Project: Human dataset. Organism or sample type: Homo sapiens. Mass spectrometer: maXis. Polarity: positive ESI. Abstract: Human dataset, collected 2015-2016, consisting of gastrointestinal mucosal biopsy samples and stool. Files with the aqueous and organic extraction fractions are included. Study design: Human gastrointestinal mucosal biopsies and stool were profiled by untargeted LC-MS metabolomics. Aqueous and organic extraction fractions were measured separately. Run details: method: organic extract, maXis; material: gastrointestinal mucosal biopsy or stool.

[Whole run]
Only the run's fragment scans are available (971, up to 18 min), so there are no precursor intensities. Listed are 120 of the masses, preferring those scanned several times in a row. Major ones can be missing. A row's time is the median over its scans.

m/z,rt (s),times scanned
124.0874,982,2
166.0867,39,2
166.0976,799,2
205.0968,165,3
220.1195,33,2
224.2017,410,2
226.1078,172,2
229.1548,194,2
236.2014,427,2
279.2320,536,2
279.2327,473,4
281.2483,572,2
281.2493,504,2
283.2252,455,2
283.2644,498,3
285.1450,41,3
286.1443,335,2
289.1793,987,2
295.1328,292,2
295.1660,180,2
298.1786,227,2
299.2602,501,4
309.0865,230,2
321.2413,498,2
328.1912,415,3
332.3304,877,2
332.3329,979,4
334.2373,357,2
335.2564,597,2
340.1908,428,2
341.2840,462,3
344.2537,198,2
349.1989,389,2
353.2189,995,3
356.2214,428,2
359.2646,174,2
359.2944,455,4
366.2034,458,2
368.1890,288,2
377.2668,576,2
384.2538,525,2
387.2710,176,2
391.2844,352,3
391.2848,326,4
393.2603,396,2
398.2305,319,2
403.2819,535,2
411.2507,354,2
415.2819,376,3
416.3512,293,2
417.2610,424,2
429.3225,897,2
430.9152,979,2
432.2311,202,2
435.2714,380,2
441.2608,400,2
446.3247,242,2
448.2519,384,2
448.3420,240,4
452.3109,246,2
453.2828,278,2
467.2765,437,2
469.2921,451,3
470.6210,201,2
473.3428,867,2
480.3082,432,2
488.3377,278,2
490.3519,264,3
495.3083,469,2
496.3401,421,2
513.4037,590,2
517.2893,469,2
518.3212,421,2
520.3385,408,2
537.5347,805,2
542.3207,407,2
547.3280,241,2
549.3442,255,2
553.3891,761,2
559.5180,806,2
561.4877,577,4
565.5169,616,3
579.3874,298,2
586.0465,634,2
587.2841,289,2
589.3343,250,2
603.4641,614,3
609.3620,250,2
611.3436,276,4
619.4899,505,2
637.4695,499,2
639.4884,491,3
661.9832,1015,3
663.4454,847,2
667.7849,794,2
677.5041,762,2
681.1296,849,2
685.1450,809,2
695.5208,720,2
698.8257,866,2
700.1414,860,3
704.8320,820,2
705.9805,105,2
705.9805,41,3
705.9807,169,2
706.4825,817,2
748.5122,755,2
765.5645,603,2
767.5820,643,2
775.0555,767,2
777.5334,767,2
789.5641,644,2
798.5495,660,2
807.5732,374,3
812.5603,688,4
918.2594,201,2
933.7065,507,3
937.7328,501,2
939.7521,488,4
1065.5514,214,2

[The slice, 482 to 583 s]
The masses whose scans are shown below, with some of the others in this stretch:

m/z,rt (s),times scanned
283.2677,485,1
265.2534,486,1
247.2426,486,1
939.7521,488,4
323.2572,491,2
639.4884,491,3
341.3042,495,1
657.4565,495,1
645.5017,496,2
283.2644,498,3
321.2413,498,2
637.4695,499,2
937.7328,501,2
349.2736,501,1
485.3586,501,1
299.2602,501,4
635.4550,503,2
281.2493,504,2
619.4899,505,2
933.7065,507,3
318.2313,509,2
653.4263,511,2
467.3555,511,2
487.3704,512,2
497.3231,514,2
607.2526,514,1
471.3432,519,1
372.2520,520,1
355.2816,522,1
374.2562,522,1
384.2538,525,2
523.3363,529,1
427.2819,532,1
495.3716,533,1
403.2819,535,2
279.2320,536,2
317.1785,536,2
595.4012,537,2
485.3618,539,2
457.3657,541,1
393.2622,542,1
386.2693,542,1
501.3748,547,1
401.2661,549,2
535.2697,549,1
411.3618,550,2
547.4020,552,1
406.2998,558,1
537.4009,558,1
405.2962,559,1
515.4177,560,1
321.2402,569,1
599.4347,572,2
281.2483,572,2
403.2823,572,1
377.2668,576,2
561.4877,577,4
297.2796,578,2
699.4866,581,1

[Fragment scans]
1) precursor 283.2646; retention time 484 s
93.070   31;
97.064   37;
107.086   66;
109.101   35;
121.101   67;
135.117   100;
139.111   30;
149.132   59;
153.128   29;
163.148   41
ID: Ion formula probably C18H35O2+. This scan alone may not settle the call. (p = 0.89).
Fragment ions: m/z 93.070 C7H9+; m/z 97.064 C6H9O+ (C12H26O lost); m/z 107.086 C8H11+; m/z 109.101 C8H13+ (C10H22O2 lost); m/z 121.101 C9H13+; m/z 135.117 C10H15+; m/z 139.111 C9H15O+ (C9H20O lost); m/z 149.132 C11H17+; m/z 153.128 C10H17O+ (C8H18O lost)

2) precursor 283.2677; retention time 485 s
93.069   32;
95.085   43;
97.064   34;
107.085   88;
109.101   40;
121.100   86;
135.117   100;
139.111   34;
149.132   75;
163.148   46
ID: No confident match or formula.

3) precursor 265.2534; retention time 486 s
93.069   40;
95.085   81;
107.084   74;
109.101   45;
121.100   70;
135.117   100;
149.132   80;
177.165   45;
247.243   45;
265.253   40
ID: Ion formula probably C18H33O+. (p = 0.80).
Fragment ions: m/z 93.069 C7H9+ (C11H24O lost); m/z 95.085 C7H11+ (C11H22O lost); m/z 107.084 C8H11+ (C10H22O lost); m/z 109.101 C8H13+ (C10H20O lost); m/z 121.100 C9H13+ (C9H20O lost); m/z 135.117 C10H15+ (C8H18O lost); m/z 149.132 C11H17+ (C7H16O lost); m/z 247.243 C18H31+ (H2O lost); m/z 265.253 precursor

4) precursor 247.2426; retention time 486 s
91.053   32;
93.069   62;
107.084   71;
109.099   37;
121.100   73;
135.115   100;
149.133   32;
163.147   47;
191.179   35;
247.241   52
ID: The ion is C18H31+. (p = 1.00).
Fragment ions: m/z 91.053 C7H7+ (C11H24 lost); m/z 93.069 C7H9+ (C11H22 lost); m/z 107.084 C8H11+ (C10H20 lost); m/z 121.100 C9H13+ (C9H18 lost); m/z 135.115 C10H15+ (C8H16 lost); m/z 149.133 C11H17+ (C7H14 lost); m/z 163.147 C12H19+ (C6H12 lost); m/z 191.179 C14H23+ (C4H8 lost); m/z 247.241 precursor

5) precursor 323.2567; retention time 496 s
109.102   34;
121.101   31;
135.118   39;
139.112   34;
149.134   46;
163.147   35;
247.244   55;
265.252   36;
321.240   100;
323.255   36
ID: By mass alone: 135.118 C10H15+, 121.101 C9H13+, 109.102 C8H13+.

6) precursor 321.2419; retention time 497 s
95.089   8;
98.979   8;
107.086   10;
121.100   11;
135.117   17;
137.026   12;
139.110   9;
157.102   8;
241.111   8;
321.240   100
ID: The ion is C18H34NaO3+. Another ion of the same compound would help confirm this.

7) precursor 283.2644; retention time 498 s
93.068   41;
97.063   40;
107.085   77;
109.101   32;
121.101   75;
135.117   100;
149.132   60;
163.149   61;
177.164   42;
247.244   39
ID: Ion formula probably C18H35O2+. Another ion of the same compound would help confirm this. (p = 0.83).
Fragment ions: m/z 97.063 C6H9O+ (C12H26O lost); m/z 107.085 C8H11+; m/z 109.101 C8H13+ (C10H22O2 lost); m/z 121.101 C9H13+; m/z 135.117 C10H15+; m/z 149.132 C11H17+

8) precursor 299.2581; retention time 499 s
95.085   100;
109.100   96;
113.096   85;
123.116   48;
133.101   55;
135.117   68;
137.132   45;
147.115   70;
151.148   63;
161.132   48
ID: The ion is C18H35O3+. (p = 1.00). Likely class: Fatty Acyls.
Fragment ions: m/z 95.085 C7H11+; m/z 109.100 C8H13+ (C10H22O3 lost); m/z 113.096 C7H13O+ (C11H22O2 lost); m/z 123.116 C9H15+ (C9H20O3 lost); m/z 133.101 C10H13+; m/z 135.117 C10H15+; m/z 137.132 C10H17+ (C8H18O3 lost); m/z 147.115 C11H15+; m/z 151.148 C11H19+ (C7H16O3 lost); m/z 161.132 C12H17+

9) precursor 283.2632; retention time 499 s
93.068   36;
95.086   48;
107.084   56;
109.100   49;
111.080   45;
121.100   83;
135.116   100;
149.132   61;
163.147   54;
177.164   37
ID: C18H35O2+; most likely C18H34O2 as [M+H]+. No structure assigned. (p = 0.85). Likely class: Fatty Acyls.
Fragment ions: m/z 93.068 C7H9+; m/z 95.086 C7H11+ (C11H24O2 lost); m/z 107.084 C8H11+; m/z 109.100 C8H13+ (C10H22O2 lost); m/z 111.080 C7H11O+ (C11H24O lost); m/z 121.100 C9H13+; m/z 135.116 C10H15+; m/z 149.132 C11H17+

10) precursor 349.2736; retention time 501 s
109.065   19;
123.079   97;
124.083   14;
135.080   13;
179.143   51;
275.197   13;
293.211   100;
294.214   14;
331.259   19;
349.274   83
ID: The ion is C22H37O3+. (p = 0.99).
Fragment ions: m/z 109.065 C7H9O+; m/z 123.079 C8H11O+; m/z 135.080 C9H11O+; m/z 179.143 C12H19O+ (C10H18O2 lost); m/z 293.211 C18H29O3+ (C4H8 lost); m/z 331.259 C22H35O2+ (H2O lost); m/z 349.274 precursor

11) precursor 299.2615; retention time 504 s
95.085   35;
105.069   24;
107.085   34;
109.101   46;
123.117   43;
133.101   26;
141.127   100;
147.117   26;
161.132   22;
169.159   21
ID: By mass alone: 95.085 C7H11+.

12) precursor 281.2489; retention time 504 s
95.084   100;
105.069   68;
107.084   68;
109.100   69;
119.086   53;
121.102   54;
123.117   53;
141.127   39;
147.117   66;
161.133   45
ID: Ion formula probably C18H33O2+. (p = 0.76).
Fragment ions: m/z 95.084 C7H11+ (C11H22O2 lost); m/z 105.069 C8H9+; m/z 107.084 C8H11+ (C10H22O2 lost); m/z 109.100 C8H13+ (C10H20O2 lost); m/z 119.086 C9H11+; m/z 121.102 C9H13+ (C9H20O2 lost); m/z 123.117 C9H15+ (C9H18O2 lost); m/z 141.127 C9H17O+ (C9H16O lost); m/z 147.117 C11H15+

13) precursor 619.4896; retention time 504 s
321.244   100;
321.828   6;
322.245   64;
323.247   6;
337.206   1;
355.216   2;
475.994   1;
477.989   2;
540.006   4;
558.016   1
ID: Ion formula probably C36H68NaO6+. (p = 0.82).
Fragment ions: m/z 321.244 C20H33O3+

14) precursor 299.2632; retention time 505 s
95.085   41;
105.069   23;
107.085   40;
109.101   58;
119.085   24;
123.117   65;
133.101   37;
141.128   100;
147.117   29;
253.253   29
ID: By mass alone: 95.085 C7H11+.

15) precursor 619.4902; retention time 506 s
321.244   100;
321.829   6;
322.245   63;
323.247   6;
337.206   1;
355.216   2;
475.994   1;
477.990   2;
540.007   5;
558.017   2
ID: Ion formula probably C36H68NaO6+. (p = 0.82).
Fragment ions: m/z 321.244 C20H33O3+

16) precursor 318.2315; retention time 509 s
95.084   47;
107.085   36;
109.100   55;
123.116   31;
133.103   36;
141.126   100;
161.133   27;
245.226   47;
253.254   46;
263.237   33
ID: By mass alone: 107.085 C8H11+.

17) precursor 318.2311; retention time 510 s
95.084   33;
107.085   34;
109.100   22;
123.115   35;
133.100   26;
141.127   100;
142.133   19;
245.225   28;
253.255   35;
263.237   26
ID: Not annotated.

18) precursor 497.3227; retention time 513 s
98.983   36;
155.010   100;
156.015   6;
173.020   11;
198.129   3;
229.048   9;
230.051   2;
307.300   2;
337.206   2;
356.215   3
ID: Tentatively the lipid LPG O-18:1 (C24H49O8P, [M+H]+). (p = 0.53).
Fragment ions: m/z 98.983 H4O4P+; m/z 155.010 C3H8O5P+; m/z 173.020 C3H10O6P+

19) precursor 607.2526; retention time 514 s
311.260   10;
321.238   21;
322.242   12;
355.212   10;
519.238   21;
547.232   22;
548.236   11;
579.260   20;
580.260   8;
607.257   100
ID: Precursor loses CO to 579.260, C2H4O2 to 547.232.

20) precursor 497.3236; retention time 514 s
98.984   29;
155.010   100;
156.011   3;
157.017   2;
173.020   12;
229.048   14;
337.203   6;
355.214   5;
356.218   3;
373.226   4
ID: Tentatively the lipid LPG O-18:1 (C24H49O8P, [M+H]+). (p = 0.53).
Fragment ions: m/z 98.984 H4O4P+; m/z 155.010 C3H8O5P+; m/z 173.020 C3H10O6P+

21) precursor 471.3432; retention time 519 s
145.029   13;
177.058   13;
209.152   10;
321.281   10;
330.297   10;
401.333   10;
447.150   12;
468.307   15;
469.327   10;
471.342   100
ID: Ion formula probably C30H47O4+. This scan alone may not settle the call.

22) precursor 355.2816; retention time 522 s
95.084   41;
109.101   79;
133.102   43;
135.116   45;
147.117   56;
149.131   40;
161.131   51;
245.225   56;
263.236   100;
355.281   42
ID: C21H39O4+; most likely C21H38O4 as [M+H]+. No structure assigned. (p = 0.96). Likely class: Fatty Acyls.
Fragment ions: m/z 95.084 C7H11+; m/z 109.101 C8H13+; m/z 133.102 C10H13+; m/z 135.116 C10H15+; m/z 147.117 C11H15+; m/z 149.131 C11H17+; m/z 161.131 C12H17+; m/z 245.225 C18H29+; m/z 263.236 C18H31O+ (C3H8O3 lost); m/z 355.281 precursor

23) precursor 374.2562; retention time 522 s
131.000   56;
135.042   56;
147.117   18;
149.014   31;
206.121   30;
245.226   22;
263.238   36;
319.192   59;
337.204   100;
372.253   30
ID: By mass alone: 147.117 C11H15+.

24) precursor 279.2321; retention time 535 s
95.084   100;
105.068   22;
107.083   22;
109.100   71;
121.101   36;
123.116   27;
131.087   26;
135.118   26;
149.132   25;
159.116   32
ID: The ion is C18H31O2+. This scan alone may not settle the call. (p = 0.98).
Fragment ions: m/z 95.084 C7H11+ (C11H20O2 lost); m/z 109.100 C8H13+ (C10H18O2 lost); m/z 121.101 C9H13+ (C9H18O2 lost); m/z 123.116 C9H15+ (C9H16O2 lost); m/z 131.087 C10H11+; m/z 135.118 C10H15+ (C8H16O2 lost); m/z 149.132 C11H17+ (C7H14O2 lost)

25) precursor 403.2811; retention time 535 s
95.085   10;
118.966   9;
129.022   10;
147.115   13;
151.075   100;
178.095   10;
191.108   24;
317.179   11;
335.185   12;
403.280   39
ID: By mass alone: 95.085 C7H11+. Formula candidates: C20H39N2O6+, score 0.09.

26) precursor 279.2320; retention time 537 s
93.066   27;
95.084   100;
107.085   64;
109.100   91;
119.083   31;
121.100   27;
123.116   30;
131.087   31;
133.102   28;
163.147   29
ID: Tentatively the lipid FA 18:3 (C18H30O2, [M+H]+). (p = 0.51).
Fragment ions: m/z 95.084 C7H11+ (C11H20O2 lost); m/z 107.085 C8H11+ (C10H20O2 lost); m/z 109.100 C8H13+ (C10H18O2 lost); m/z 121.100 C9H13+ (C9H18O2 lost); m/z 123.116 C9H15+ (C9H16O2 lost); m/z 133.102 C10H13+ (C8H18O2 lost); m/z 163.147 C12H19+ (C6H12O2 lost)

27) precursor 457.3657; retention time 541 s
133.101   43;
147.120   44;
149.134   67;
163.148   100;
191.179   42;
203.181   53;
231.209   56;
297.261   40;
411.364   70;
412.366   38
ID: C30H49O3+; most likely C30H48O3 as [M+H]+. No structure assigned. (p = 0.94). Likely class: Prenol lipids.
Fragment ions: m/z 133.101 C10H13+; m/z 163.148 C12H19+; m/z 191.179 C14H23+; m/z 203.181 C15H23+; m/z 231.209 C17H27+; m/z 411.364 C29H47O+ (CH2O2 lost)
Candidates for C30H48O3 [M+H]+, with the chance of each: Oleanolic acid, CC1(C)CCC2(C(=O)O)CCC3(C)C(=CCC4C5(C)CCC(O)C(C)(C)C5CCC43C)C2C1, p=0.13; Ursolic acid, CC1CCC2(C(=O)O)CCC3(C)C(=CCC4C5(C)CCC(O)C(C)(C)C5CCC43C)C2C1C, p=0.06; 28-oxoallobetulin, CC1(C)CCC23CCC4(C)C(CCC5C6(C)CCC(O)C(C)(C)C6CCC54C)C2C1OC3=O, p=0.04; other, p=0.77

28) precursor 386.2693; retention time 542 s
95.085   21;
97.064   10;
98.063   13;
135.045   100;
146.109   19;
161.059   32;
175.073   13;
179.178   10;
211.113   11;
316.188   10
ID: Ion formula probably C24H36NO3+. (p = 0.79).
Fragment ions: m/z 95.085 C7H11+; m/z 97.064 C6H9O+; m/z 135.045 C8H7O2+; m/z 161.059 C10H9O2+; m/z 179.178 C13H23+; m/z 211.113 C15H15O+ (C9H21NO2 lost); m/z 316.188 C19H26NO3+ (C5H10 lost)

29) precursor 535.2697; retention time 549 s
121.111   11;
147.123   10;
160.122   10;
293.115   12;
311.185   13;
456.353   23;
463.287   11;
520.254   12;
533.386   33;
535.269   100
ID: By mass alone: 147.123 C5H15N4O+.

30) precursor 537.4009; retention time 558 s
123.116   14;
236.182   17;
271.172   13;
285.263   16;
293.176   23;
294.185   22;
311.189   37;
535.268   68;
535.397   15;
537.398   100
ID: The ion is C32H54N2NaO3+. Another ion of the same compound would help confirm this.

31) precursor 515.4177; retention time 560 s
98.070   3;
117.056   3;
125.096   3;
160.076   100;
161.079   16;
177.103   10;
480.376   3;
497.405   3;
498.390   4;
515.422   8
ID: C32H55N2O3+; most likely C32H54N2O3 as [M+H]+. No structure assigned. (p = 0.92). Likely class: Indoles and derivatives.
Fragment ions: m/z 160.076 C10H10NO+; m/z 177.103 C10H13N2O+; m/z 515.422 precursor

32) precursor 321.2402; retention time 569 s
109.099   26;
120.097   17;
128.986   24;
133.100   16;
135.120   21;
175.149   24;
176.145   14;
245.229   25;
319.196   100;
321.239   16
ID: Ion formula probably C20H33O3+. The call may need more than this one scan. Some main peaks are unassigned, so the spectrum may be mixed.

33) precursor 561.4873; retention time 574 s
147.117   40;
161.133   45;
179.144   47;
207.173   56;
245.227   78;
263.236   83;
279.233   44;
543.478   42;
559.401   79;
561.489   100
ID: The ion is C36H65O4+. (p = 0.99). Likely class: Fatty Acyls.
Fragment ions: m/z 147.117 C11H15+; m/z 161.133 C12H17+; m/z 179.144 C12H19O+; m/z 207.173 C14H23O+; m/z 245.227 C18H29+; m/z 263.236 C18H31O+; m/z 279.233 C18H31O2+; m/z 543.478 C36H63O3+ (H2O lost); m/z 561.489 precursor

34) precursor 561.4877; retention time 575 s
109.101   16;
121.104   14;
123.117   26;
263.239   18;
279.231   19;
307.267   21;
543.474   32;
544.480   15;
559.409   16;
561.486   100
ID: Ion formula probably C36H65O4+. (p = 0.84).
Fragment ions: m/z 109.101 C8H13+; m/z 123.117 C9H15+; m/z 279.231 C18H31O2+; m/z 543.474 C36H63O3+ (H2O lost); m/z 561.486 precursor

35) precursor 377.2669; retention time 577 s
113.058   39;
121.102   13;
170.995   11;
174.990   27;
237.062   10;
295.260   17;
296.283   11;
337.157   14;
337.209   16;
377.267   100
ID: Ion formula probably C23H37O4+. This scan alone may not settle the call.

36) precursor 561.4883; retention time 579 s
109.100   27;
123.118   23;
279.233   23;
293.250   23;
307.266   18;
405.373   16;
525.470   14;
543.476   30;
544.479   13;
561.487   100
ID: Ion formula probably C36H65O4+. (p = 0.87). Likely class: Fatty Acyls.
Fragment ions: m/z 109.100 C8H13+; m/z 123.118 C9H15+; m/z 279.233 C18H31O2+; m/z 293.250 C19H33O2+; m/z 405.373 C27H49O2+ (C9H16O2 lost); m/z 525.470 C36H61O2+ (2 H2O lost); m/z 543.476 C36H63O3+ (H2O lost); m/z 561.487 precursor

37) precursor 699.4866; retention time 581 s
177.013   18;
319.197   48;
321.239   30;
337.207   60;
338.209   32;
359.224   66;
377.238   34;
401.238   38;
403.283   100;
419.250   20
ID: Formula candidates: C34H73N2O8P2+, score 0.10.

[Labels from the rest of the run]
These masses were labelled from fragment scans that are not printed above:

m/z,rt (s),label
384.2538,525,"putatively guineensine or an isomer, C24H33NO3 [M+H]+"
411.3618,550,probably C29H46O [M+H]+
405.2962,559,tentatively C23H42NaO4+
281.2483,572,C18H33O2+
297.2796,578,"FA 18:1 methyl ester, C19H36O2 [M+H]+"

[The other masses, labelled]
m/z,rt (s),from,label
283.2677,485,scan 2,no label
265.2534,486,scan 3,tentatively C18H33O+
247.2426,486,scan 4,C18H31+
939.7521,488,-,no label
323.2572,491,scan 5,no label
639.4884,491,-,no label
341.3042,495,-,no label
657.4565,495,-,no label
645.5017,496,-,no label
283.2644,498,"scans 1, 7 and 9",probably C18H34O2 [M+H]+
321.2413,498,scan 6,probably C18H34NaO3+
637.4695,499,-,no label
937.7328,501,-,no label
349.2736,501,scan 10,C22H37O3+
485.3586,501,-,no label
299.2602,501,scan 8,C18H35O3+
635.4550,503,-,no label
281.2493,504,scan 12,tentatively C18H33O2+
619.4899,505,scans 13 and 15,tentatively C36H68NaO6+
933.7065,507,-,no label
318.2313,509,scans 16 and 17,no label
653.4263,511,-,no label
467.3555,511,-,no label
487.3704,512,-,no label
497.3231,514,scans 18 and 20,"tentatively LPG O-18:1, C24H49O8P [M+H]+"
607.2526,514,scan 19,no label
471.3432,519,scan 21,tentatively C30H47O4+
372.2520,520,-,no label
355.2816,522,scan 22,probably C21H38O4 [M+H]+
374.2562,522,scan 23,no label
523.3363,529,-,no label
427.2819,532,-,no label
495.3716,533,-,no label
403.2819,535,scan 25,no label
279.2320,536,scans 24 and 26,"tentatively FA 18:3, C18H30O2 [M+H]+"
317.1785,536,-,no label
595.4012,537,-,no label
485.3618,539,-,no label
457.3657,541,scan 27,probably C30H48O3 [M+H]+
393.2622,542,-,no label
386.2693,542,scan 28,tentatively C24H36NO3+
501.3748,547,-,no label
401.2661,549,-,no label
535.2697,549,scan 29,no label
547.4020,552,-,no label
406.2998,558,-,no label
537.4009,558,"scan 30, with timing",probably [M+Na]+ of the molecule that gives 515.4177 (C32H54N2O3)
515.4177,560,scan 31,probably C32H54N2O3 [M+H]+
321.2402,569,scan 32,tentatively C20H33O3+ (the spectrum may be mixed)
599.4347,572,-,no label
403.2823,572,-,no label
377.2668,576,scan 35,tentatively C23H37O4+
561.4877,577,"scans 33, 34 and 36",C36H65O4+
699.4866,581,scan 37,no label

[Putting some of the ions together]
- At 560 s, 2 masses probably come from one molecule, C32H54N2O3: 515.4177 [M+H]+ and 537.4009 [M+Na]+.